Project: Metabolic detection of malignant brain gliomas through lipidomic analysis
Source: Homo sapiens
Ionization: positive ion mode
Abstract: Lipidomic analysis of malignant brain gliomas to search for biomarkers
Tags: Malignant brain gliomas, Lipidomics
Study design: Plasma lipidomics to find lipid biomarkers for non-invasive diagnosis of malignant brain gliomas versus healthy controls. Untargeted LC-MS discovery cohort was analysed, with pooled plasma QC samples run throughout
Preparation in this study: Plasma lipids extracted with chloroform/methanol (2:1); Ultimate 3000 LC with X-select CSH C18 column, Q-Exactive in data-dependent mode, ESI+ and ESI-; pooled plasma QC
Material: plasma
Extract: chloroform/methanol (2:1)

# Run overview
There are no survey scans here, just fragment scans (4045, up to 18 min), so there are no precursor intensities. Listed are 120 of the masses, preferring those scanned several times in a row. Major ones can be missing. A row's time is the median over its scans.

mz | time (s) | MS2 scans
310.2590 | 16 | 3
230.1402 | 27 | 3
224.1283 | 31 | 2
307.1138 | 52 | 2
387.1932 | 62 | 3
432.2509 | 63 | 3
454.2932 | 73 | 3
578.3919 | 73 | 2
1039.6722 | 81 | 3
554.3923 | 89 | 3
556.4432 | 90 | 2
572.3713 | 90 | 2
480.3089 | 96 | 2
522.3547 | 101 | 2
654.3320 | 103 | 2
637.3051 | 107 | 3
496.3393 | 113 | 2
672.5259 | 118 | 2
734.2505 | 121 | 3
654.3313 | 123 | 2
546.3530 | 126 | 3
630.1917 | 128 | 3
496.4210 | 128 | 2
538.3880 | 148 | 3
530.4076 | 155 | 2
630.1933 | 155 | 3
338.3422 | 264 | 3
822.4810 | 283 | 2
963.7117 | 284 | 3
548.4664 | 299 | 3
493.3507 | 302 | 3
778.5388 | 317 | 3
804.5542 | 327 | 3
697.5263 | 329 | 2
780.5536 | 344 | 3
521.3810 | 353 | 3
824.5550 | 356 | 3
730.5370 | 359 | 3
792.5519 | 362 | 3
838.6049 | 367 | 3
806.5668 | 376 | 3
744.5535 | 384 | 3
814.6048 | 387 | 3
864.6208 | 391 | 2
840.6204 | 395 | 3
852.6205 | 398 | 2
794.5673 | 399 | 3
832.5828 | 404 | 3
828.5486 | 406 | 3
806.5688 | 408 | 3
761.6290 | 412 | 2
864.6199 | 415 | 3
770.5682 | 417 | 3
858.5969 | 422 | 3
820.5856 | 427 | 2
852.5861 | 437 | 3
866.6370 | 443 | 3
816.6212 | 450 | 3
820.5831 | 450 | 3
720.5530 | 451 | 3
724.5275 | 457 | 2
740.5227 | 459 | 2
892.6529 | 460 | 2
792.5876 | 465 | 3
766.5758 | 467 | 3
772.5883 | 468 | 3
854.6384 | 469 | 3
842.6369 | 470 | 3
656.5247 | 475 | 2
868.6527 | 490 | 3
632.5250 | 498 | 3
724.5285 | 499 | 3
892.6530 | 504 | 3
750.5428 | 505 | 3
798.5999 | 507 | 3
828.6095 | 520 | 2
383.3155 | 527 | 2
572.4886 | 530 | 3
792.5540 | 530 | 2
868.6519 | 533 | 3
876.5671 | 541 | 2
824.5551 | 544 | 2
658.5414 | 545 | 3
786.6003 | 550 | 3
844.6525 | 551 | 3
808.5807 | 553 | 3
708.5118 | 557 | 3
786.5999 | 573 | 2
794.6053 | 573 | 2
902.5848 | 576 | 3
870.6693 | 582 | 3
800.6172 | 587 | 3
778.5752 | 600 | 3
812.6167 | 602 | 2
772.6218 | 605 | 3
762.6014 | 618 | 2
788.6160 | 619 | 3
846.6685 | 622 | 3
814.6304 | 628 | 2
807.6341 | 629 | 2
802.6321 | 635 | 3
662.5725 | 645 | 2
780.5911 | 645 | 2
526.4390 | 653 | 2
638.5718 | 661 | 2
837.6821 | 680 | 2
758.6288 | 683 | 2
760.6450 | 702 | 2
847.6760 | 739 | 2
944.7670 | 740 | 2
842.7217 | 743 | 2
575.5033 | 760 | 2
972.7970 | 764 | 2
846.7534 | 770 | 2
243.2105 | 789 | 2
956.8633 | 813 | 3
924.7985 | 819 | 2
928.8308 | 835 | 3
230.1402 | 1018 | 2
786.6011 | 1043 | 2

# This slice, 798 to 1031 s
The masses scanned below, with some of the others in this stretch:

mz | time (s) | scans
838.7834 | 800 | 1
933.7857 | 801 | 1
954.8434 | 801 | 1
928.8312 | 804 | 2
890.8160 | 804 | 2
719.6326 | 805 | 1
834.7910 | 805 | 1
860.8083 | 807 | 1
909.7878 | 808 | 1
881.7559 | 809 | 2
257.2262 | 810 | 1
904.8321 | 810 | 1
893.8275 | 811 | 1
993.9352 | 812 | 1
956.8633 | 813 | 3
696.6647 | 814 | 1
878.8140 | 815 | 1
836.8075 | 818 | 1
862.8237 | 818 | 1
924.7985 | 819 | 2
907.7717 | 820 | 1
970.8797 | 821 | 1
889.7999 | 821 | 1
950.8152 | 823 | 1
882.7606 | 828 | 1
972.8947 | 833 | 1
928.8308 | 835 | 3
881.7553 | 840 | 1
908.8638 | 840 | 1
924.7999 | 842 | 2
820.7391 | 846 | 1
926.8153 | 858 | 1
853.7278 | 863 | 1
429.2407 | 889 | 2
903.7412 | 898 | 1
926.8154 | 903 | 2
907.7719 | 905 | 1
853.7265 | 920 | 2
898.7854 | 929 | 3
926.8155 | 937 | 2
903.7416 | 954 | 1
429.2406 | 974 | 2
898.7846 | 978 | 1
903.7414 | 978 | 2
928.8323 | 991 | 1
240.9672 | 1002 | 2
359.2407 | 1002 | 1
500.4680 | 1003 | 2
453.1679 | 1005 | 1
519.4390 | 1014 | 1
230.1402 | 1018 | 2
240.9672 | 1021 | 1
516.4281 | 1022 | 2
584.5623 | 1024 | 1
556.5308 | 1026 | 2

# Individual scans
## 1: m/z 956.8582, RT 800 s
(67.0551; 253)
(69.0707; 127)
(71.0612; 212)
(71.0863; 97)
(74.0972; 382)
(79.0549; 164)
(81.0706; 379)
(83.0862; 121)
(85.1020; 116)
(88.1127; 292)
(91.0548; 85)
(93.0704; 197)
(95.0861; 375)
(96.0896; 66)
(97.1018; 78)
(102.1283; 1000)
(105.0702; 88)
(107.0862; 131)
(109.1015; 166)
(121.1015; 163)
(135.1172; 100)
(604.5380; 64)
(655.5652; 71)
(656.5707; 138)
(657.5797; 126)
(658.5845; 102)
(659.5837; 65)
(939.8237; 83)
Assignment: Ion formula C61H114NO6+; adduct and structure open. (p = 0.99).
Fragment ions: 655.5652: C43H75O4+ | 135.1172: C10H15+ | 121.1015: C9H13+ | 109.1015: C8H13+ | 107.0862: C8H11+ | 105.0702: C8H9+ | 97.1018: C7H13+ | 95.0861: C7H11+ | 93.0704: C7H9+ | 91.0548: C7H7+ | 85.1020: C6H13+ | 83.0862: C6H11+ | 81.0706: C6H9+ | 79.0549: C6H7+ | 71.0863: C5H11+ | 69.0707: C5H9+ | 67.0551: C5H7+

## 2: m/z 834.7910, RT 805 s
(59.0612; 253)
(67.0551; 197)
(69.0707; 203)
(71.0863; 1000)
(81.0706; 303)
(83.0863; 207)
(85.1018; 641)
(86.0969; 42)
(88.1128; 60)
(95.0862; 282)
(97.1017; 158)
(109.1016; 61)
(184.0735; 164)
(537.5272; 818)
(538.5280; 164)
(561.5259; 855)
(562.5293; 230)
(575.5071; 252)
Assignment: C53H104NO5+; most likely C53H100O5 as [M+NH4]+. No structure assigned. (p = 0.99).
Fragment ions: 561.5259: C37H69O3+ | 537.5272: C35H69O3+ | 109.1016: C8H13+ | 97.1017: C7H13+ | 95.0862: C7H11+ | 85.1018: C6H13+ | 83.0863: C6H11+ | 81.0706: C6H9+ | 71.0863: C5H11+ | 69.0707: C5H9+ | 67.0551: C5H7+

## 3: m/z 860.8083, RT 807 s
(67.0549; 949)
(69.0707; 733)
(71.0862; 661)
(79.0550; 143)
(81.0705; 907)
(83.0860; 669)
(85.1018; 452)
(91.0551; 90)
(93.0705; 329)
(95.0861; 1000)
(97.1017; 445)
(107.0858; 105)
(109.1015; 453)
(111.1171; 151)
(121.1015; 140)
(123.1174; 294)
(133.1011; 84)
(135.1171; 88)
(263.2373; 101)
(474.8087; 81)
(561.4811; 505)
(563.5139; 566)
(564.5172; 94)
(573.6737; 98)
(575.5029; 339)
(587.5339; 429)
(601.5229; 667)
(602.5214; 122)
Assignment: Best ion formula, uncertain: C55H106NO5+. (p = 0.76).
Fragment ions: 575.5029: C37H67O4+ | 561.4811: C35H63NO4+• | 263.2373: C18H31O+ | 135.1171: C10H15+ | 133.1011: C10H13+ | 123.1174: C9H15+ | 121.1015: C9H13+ | 111.1171: C8H15+ | 109.1015: C8H13+ | 107.0858: C8H11+ | 97.1017: C7H13+ | 95.0861: C7H11+ | 93.0705: C7H9+ | 91.0551: C7H7+ | 85.1018: C6H13+ | 83.0860: C6H11+ | 81.0705: C6H9+ | 79.0550: C6H7+ | 71.0862: C5H11+ | 69.0707: C5H9+ | 67.0549: C5H7+

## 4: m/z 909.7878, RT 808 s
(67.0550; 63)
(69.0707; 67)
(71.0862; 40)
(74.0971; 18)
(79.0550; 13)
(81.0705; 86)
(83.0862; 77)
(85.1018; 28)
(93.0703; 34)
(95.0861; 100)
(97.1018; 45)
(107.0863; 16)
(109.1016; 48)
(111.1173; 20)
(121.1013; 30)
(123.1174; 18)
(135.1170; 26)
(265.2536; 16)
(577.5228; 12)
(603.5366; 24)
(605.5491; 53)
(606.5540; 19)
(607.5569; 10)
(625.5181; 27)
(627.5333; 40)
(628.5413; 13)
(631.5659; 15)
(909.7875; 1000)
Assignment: C57H106NaO6+; most likely C57H106O6 as [M+Na]+. No structure assigned. (p = 0.93).
Fragment ions: 909.7875: C57H106NaO6+ (precursor) | 627.5333: C39H72NaO4+ | 625.5181: C39H70NaO4+ | 605.5491: C37H74NaO4+ | 265.2536: C18H33O+ | 135.1170: C10H15+ | 123.1174: C9H15+ | 121.1013: C9H13+ | 111.1173: C8H15+ | 109.1016: C8H13+ | 107.0863: C8H11+ | 97.1018: C7H13+ | 95.0861: C7H11+ | 93.0703: C7H9+ | 85.1018: C6H13+ | 83.0862: C6H11+ | 81.0705: C6H9+ | 79.0550: C6H7+ | 71.0862: C5H11+ | 69.0707: C5H9+ | 67.0550: C5H7+

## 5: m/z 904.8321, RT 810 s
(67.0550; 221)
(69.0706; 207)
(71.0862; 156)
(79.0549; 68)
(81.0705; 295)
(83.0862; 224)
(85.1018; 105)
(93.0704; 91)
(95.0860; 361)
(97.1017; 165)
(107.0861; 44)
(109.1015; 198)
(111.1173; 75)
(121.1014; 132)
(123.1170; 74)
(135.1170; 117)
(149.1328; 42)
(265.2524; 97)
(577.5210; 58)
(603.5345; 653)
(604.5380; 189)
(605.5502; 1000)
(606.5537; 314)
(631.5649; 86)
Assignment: Elutes with scan 4, and together they fit one molecule, C57H106O6, as [M+Na]+ there and [M+NH4]+ here. triacylglycerol; TG 54:2; C57H106O6; [M+NH4]+.
Fragment ions: 631.5649: C41H75O4+ | 605.5502: C39H73O4+ | 603.5345: C39H71O4+ | 577.5210: C37H69O4+ | 265.2524: C18H33O+ | 149.1328: C11H17+ | 135.1170: C10H15+ | 123.1170: C9H15+ | 121.1014: C9H13+ | 111.1173: C8H15+ | 109.1015: C8H13+ | 107.0861: C8H11+ | 97.1017: C7H13+ | 95.0860: C7H11+ | 93.0704: C7H9+ | 85.1018: C6H13+ | 83.0862: C6H11+ | 81.0705: C6H9+ | 79.0549: C6H7+ | 71.0862: C5H11+ | 69.0706: C5H9+ | 67.0550: C5H7+

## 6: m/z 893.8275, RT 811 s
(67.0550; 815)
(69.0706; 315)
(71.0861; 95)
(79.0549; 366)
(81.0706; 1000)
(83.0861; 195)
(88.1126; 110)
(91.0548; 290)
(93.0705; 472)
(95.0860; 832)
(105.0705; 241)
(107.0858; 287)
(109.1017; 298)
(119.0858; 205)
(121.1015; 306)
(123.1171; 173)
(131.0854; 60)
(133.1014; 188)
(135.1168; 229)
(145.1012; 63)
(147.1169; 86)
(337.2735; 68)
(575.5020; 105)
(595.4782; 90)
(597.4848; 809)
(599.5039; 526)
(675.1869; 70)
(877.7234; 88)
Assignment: Ion formula C55H109N2O6+; adduct and structure open. This ion alone may not settle the call. (p = 0.93).
Fragment ions: 599.5039: C34H67N2O6+ | 597.4848: C34H65N2O6+ | 575.5020: C32H67N2O6+ | 337.2735: C21H37O3+ | 147.1169: C11H15+ | 145.1012: C11H13+ | 135.1168: C10H15+ | 133.1014: C10H13+ | 131.0854: C10H11+ | 123.1171: C9H15+ | 121.1015: C9H13+ | 119.0858: C9H11+ | 109.1017: C8H13+ | 107.0858: C8H11+ | 105.0705: C8H9+ | 95.0860: C7H11+ | 93.0705: C7H9+ | 91.0548: C7H7+ | 88.1126: C5H14N+ | 83.0861: C6H11+ | 81.0706: C6H9+ | 79.0549: C6H7+ | 71.0861: C5H11+ | 69.0706: C5H9+ | 67.0550: C5H7+

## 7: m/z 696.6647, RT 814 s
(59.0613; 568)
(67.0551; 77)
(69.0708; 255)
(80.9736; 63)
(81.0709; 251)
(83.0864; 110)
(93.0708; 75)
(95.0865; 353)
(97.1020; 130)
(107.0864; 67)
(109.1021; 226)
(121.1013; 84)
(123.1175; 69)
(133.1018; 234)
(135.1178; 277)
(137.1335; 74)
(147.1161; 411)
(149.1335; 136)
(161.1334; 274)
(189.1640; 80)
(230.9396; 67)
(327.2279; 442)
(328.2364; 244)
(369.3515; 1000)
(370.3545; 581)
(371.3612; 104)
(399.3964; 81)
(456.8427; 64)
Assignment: [M+NH4]+ of CE 20:1, C47H82O2 (rule-based lipid annotation).
Fragment ions: 369.3515: C27H45+ | 189.1640: C14H21+ | 161.1334: C12H17+ | 149.1335: C11H17+ | 137.1335: C10H17+ | 135.1178: C10H15+ | 133.1018: C10H13+ | 123.1175: C9H15+ | 121.1013: C9H13+ | 109.1021: C8H13+ | 107.0864: C8H11+ | 97.1020: C7H13+ | 95.0865: C7H11+ | 93.0708: C7H9+ | 83.0864: C6H11+ | 81.0709: C6H9+ | 69.0708: C5H9+ | 67.0551: C5H7+

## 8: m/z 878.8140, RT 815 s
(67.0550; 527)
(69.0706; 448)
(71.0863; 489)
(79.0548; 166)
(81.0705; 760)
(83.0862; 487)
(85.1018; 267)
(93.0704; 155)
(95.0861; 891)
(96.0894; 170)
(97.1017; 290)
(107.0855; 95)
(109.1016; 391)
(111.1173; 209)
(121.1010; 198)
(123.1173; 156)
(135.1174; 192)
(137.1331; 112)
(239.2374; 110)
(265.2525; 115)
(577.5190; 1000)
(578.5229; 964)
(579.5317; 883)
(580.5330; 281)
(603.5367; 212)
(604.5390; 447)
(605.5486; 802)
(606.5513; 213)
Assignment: C55H108NO6+; most likely C55H104O6 as [M+NH4]+. No structure assigned. (p = 0.99).
Fragment ions: 577.5190: C37H69O4+ | 265.2525: C18H33O+ | 239.2374: C16H31O+ | 137.1331: C10H17+ | 135.1174: C10H15+ | 123.1173: C9H15+ | 121.1010: C9H13+ | 111.1173: C8H15+ | 109.1016: C8H13+ | 107.0855: C8H11+ | 97.1017: C7H13+ | 95.0861: C7H11+ | 93.0704: C7H9+ | 85.1018: C6H13+ | 83.0862: C6H11+ | 81.0705: C6H9+ | 79.0548: C6H7+ | 71.0863: C5H11+ | 69.0706: C5H9+ | 67.0550: C5H7+

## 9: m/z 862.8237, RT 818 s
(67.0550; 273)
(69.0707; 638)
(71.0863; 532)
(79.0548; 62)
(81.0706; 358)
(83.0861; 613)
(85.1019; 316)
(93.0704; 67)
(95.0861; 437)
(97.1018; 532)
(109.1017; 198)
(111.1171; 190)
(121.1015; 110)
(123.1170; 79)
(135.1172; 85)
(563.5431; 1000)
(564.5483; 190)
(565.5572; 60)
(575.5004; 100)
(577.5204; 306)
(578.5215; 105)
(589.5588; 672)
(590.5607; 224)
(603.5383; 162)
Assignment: Best ion formula, uncertain: C55H108NO5+.
Fragment ions: 589.5588: C39H73O3+ | 577.5204: C37H69O4+ | 565.5572: C37H73O3+ | 563.5431: C37H71O3+ | 135.1172: C10H15+ | 123.1170: C9H15+ | 121.1015: C9H13+ | 111.1171: C8H15+ | 109.1017: C8H13+ | 97.1018: C7H13+ | 95.0861: C7H11+ | 93.0704: C7H9+ | 85.1019: C6H13+ | 83.0861: C6H11+ | 81.0706: C6H9+ | 79.0548: C6H7+ | 71.0863: C5H11+ | 69.0707: C5H9+ | 67.0550: C5H7+

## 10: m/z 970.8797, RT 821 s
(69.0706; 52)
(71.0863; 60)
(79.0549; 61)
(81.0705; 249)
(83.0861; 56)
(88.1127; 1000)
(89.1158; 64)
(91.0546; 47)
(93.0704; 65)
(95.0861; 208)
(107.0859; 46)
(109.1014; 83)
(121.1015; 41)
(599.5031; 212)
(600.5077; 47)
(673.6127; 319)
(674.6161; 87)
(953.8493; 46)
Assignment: Ion formula C62H116NO6+; adduct and structure open. (p = 1.00).
Fragment ions: 673.6127: C44H81O4+ | 599.5031: C39H67O4+ | 121.1015: C9H13+ | 109.1014: C8H13+ | 107.0859: C8H11+ | 95.0861: C7H11+ | 93.0704: C7H9+ | 91.0546: C7H7+ | 83.0861: C6H11+ | 81.0705: C6H9+ | 79.0549: C6H7+ | 71.0863: C5H11+ | 69.0706: C5H9+

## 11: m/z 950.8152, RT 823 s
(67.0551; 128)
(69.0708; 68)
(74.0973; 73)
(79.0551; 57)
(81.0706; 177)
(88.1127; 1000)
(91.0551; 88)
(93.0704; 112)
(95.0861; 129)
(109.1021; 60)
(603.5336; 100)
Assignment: Ion formula C61H108NO6+; adduct and structure open. (p = 0.98). Likely class: Glycerolipids.
Fragment ions: 603.5336: C39H71O4+ | 109.1021: C8H13+ | 95.0861: C7H11+ | 93.0704: C7H9+ | 91.0551: C7H7+ | 81.0706: C6H9+ | 79.0551: C6H7+ | 69.0708: C5H9+ | 67.0551: C5H7+

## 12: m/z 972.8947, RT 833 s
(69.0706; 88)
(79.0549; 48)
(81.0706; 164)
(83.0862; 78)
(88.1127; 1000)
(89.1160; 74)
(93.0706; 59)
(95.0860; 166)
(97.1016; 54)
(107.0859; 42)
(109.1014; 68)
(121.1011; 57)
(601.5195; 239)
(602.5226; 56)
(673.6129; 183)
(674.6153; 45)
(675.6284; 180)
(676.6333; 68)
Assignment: Ion formula C62H118NO6+; adduct and structure open. (p = 0.98). Likely class: Glycerolipids.
Fragment ions: 675.6284: C44H83O4+ | 673.6129: C44H81O4+ | 601.5195: C39H69O4+ | 121.1011: C9H13+ | 109.1014: C8H13+ | 107.0859: C8H11+ | 97.1016: C7H13+ | 95.0860: C7H11+ | 93.0706: C7H9+ | 83.0862: C6H11+ | 81.0706: C6H9+ | 79.0549: C6H7+ | 69.0706: C5H9+

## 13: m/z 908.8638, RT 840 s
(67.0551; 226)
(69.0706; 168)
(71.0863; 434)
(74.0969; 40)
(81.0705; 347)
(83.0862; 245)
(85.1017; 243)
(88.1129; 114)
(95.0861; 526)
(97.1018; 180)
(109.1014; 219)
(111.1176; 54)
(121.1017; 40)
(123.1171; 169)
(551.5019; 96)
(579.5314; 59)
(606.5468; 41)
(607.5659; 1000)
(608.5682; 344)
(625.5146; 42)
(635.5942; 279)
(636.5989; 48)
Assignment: Ion formula C57H114NO6+; adduct and structure open. (p = 1.00).
Fragment ions: 607.5659: C39H75O4+ | 123.1171: C9H15+ | 121.1017: C9H13+ | 111.1176: C8H15+ | 109.1014: C8H13+ | 97.1018: C7H13+ | 95.0861: C7H11+ | 85.1017: C6H13+ | 83.0862: C6H11+ | 81.0705: C6H9+ | 71.0863: C5H11+ | 69.0706: C5H9+ | 67.0551: C5H7+

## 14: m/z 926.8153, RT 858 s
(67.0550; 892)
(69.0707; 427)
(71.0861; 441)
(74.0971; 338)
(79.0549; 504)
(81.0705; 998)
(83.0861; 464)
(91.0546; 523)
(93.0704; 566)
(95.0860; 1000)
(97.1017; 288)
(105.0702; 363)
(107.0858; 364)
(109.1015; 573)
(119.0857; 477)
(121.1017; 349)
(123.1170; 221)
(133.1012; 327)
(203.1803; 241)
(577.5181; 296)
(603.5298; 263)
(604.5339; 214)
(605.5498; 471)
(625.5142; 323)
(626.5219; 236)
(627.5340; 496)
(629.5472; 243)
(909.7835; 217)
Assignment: Ion formula C59H108NO6+; adduct and structure open. (p = 1.00).
Fragment ions: 627.5340: C41H71O4+ | 605.5498: C39H73O4+ | 604.5339: C38H70NO4+ | 577.5181: C37H69O4+ | 203.1803: C15H23+ | 133.1012: C10H13+ | 123.1170: C9H15+ | 121.1017: C9H13+ | 119.0857: C9H11+ | 109.1015: C8H13+ | 107.0858: C8H11+ | 105.0702: C8H9+ | 97.1017: C7H13+ | 95.0860: C7H11+ | 93.0704: C7H9+ | 91.0546: C7H7+ | 83.0861: C6H11+ | 81.0705: C6H9+ | 79.0549: C6H7+ | 71.0861: C5H11+ | 69.0707: C5H9+ | 67.0550: C5H7+

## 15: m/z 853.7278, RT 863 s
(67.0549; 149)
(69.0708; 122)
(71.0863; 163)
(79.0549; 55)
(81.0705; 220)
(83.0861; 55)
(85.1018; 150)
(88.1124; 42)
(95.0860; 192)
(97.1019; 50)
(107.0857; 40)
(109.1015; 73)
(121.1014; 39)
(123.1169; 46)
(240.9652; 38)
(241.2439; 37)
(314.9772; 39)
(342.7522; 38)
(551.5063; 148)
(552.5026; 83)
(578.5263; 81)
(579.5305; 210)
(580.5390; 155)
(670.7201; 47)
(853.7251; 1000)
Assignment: Best ion formula, uncertain: C53H98NaO6+.
Fragment ions: 853.7251: C53H98NaO6+ (precursor) | 123.1169: C9H15+ | 121.1014: C9H13+ | 109.1015: C8H13+ | 107.0857: C8H11+ | 97.1019: C7H13+ | 95.0860: C7H11+ | 85.1018: C6H13+ | 83.0861: C6H11+ | 81.0705: C6H9+ | 79.0549: C6H7+ | 71.0863: C5H11+ | 69.0708: C5H9+ | 67.0549: C5H7+

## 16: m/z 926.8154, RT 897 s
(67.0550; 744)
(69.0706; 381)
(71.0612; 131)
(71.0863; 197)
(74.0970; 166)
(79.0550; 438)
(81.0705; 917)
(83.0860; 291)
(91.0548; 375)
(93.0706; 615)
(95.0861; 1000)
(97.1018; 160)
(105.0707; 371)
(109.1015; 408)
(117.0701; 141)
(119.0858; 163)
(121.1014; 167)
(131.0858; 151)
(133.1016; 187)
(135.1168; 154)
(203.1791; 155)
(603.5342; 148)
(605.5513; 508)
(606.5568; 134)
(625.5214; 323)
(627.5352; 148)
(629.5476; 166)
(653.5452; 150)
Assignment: Ion formula C59H108NO6+; adduct and structure open. (p = 1.00).
Fragment ions: 627.5352: C41H71O4+ | 625.5214: C41H69O4+ | 605.5513: C39H73O4+ | 603.5342: C39H71O4+ | 203.1791: C15H23+ | 135.1168: C10H15+ | 133.1016: C10H13+ | 131.0858: C10H11+ | 121.1014: C9H13+ | 119.0858: C9H11+ | 117.0701: C9H9+ | 109.1015: C8H13+ | 105.0707: C8H9+ | 97.1018: C7H13+ | 95.0861: C7H11+ | 93.0706: C7H9+ | 91.0548: C7H7+ | 83.0860: C6H11+ | 81.0705: C6H9+ | 79.0550: C6H7+ | 71.0863: C5H11+ | 69.0706: C5H9+ | 67.0550: C5H7+

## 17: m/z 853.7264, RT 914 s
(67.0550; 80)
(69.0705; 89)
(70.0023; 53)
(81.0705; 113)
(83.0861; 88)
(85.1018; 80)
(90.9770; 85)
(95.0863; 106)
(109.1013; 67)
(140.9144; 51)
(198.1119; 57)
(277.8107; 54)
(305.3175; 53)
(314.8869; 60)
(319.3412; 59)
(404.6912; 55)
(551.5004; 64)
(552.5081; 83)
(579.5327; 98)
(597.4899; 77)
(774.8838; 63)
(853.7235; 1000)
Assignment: Best ion formula, uncertain: C53H98NaO6+.
Fragment ions: 853.7235: C53H98NaO6+ (precursor) | 597.4899: C37H66NaO4+ | 579.5327: C35H72NaO4+ | 551.5004: C33H68NaO4+ | 109.1013: C8H13+ | 95.0863: C7H11+ | 85.1018: C6H13+ | 83.0861: C6H11+ | 81.0705: C6H9+ | 69.0705: C5H9+ | 67.0550: C5H7+

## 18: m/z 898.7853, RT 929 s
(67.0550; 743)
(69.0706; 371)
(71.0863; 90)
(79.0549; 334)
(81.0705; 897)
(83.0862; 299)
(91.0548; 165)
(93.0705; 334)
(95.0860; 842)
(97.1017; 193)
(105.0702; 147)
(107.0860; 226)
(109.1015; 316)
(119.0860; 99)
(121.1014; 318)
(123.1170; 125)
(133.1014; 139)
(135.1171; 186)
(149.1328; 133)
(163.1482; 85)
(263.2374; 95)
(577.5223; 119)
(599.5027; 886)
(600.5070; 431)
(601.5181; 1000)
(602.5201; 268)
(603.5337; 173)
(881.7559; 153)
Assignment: Ion formula C57H104NO6+; adduct and structure open. (p = 1.00).
Fragment ions: 603.5337: C39H71O4+ | 601.5181: C39H69O4+ | 599.5027: C39H67O4+ | 577.5223: C37H69O4+ | 263.2374: C18H31O+ | 163.1482: C12H19+ | 149.1328: C11H17+ | 135.1171: C10H15+ | 133.1014: C10H13+ | 123.1170: C9H15+ | 121.1014: C9H13+ | 119.0860: C9H11+ | 109.1015: C8H13+ | 107.0860: C8H11+ | 105.0702: C8H9+ | 97.1017: C7H13+ | 95.0860: C7H11+ | 93.0705: C7H9+ | 91.0548: C7H7+ | 83.0862: C6H11+ | 81.0705: C6H9+ | 79.0549: C6H7+ | 71.0863: C5H11+ | 69.0706: C5H9+ | 67.0550: C5H7+

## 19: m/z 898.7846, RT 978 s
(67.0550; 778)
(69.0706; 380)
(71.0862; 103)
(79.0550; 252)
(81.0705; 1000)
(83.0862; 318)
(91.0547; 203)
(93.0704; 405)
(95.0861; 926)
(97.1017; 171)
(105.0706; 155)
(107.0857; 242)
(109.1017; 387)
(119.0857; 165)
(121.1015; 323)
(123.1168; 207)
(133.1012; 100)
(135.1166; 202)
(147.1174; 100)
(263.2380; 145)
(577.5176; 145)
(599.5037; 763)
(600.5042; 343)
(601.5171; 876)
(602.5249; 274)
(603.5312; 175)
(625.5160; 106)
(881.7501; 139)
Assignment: Ion formula C57H104NO6+; adduct and structure open. (p = 1.00).
Fragment ions: 599.5037: C39H67O4+ | 263.2380: C18H31O+ | 147.1174: C11H15+ | 135.1166: C10H15+ | 133.1012: C10H13+ | 123.1168: C9H15+ | 121.1015: C9H13+ | 119.0857: C9H11+ | 109.1017: C8H13+ | 107.0857: C8H11+ | 105.0706: C8H9+ | 97.1017: C7H13+ | 95.0861: C7H11+ | 93.0704: C7H9+ | 91.0547: C7H7+ | 83.0862: C6H11+ | 81.0705: C6H9+ | 79.0550: C6H7+ | 71.0862: C5H11+ | 69.0706: C5H9+ | 67.0550: C5H7+

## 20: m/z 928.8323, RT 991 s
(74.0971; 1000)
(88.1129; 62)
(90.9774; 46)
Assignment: Best ion formula, uncertain: C59H110NO6+. (p = 0.82)

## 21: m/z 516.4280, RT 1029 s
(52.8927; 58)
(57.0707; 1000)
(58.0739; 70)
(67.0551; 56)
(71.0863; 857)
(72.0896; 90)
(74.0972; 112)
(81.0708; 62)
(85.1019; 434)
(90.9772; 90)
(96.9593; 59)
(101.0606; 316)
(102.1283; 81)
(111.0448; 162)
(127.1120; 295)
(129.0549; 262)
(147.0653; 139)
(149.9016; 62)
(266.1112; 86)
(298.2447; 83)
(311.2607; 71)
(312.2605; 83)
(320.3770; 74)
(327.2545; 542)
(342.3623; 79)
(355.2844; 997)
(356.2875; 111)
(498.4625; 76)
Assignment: Best ion formula, uncertain: C29H58NO6+.
Fragment ions: 355.2844: C21H39O4+ | 327.2545: C19H35O4+ | 311.2607: C19H35O3+ | 147.0653: C6H11O4+ | 129.0549: C6H9O3+ | 127.1120: C8H15O+ | 111.0448: C6H7O2+ | 101.0606: C5H9O2+ | 85.1019: C6H13+ | 81.0708: C6H9+ | 71.0863: C5H11+ | 67.0551: C5H7+ | 57.0707: C4H9+

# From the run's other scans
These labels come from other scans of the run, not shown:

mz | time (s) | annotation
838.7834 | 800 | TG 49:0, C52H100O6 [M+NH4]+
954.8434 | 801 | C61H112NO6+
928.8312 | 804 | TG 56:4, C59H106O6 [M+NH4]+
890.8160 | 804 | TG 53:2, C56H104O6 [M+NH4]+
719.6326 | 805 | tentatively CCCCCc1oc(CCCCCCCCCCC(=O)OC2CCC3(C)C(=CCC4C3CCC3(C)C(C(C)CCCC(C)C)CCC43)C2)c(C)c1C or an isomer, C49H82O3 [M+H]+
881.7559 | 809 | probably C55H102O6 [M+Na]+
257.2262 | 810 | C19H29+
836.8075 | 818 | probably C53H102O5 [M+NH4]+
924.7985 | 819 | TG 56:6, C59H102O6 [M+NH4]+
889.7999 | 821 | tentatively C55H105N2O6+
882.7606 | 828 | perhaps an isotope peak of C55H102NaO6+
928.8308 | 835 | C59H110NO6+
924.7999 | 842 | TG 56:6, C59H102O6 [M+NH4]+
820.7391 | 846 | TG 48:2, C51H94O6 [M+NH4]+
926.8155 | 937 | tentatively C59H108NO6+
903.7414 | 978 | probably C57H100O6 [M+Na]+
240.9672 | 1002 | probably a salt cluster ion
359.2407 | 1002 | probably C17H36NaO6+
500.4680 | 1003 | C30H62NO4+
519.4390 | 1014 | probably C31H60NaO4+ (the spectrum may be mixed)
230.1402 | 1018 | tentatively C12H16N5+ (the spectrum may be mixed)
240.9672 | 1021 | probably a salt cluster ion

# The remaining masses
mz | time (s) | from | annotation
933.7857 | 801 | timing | probably [M+Na]+ of the molecule that gives 928.8312 (TG 56:4)
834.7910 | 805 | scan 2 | probably C53H100O5 [M+NH4]+
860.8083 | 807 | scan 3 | tentatively C55H106NO5+
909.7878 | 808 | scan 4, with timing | probably [M+Na]+ of the molecule that gives 904.8321 (TG 54:2)
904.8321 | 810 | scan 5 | TG 54:2, C57H106O6 [M+NH4]+
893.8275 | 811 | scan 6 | probably C55H109N2O6+
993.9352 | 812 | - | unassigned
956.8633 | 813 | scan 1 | C61H114NO6+
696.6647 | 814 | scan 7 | CE 20:1, C47H82O2 [M+NH4]+
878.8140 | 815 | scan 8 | probably C55H104O6 [M+NH4]+
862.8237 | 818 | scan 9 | tentatively C55H108NO5+
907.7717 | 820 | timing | probably [M+H]+ of the molecule that gives 924.7985 (TG 56:6)
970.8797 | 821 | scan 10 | C62H116NO6+
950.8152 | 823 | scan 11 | C61H108NO6+
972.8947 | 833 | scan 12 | C62H118NO6+
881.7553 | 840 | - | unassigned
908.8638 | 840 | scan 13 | C57H114NO6+
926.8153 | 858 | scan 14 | C59H108NO6+
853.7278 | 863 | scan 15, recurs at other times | tentatively C53H98NaO6+ (perhaps background, or a peak's tail)
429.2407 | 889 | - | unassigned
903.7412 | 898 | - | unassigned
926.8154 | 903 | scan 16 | C59H108NO6+
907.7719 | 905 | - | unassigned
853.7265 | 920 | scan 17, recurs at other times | tentatively C53H98NaO6+ (perhaps background, or a peak's tail)
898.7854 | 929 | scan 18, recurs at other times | C57H104NO6+ (perhaps background, or a peak's tail)
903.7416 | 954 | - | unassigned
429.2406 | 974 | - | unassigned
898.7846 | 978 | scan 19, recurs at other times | C57H104NO6+ (perhaps background, or a peak's tail)
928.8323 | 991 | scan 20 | tentatively C59H110NO6+
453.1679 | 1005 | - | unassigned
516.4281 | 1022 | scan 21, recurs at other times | tentatively C29H58NO6+ (perhaps background, or a peak's tail)
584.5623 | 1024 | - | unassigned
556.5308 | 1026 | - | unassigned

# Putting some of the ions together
- At 804 s, 2 masses probably come from one molecule, TG 56:4 (C59H106O6): 928.8312 [M+NH4]+ and 933.7857 [M+Na]+.
- At 810 s, 2 masses probably come from one molecule, TG 54:2 (C57H106O6): 904.8321 [M+NH4]+ and 909.7878 [M+Na]+.
- At 819 s, 2 masses probably come from one molecule, TG 56:6 (C59H102O6): 924.7985 [M+NH4]+ and 907.7717 [M+H]+.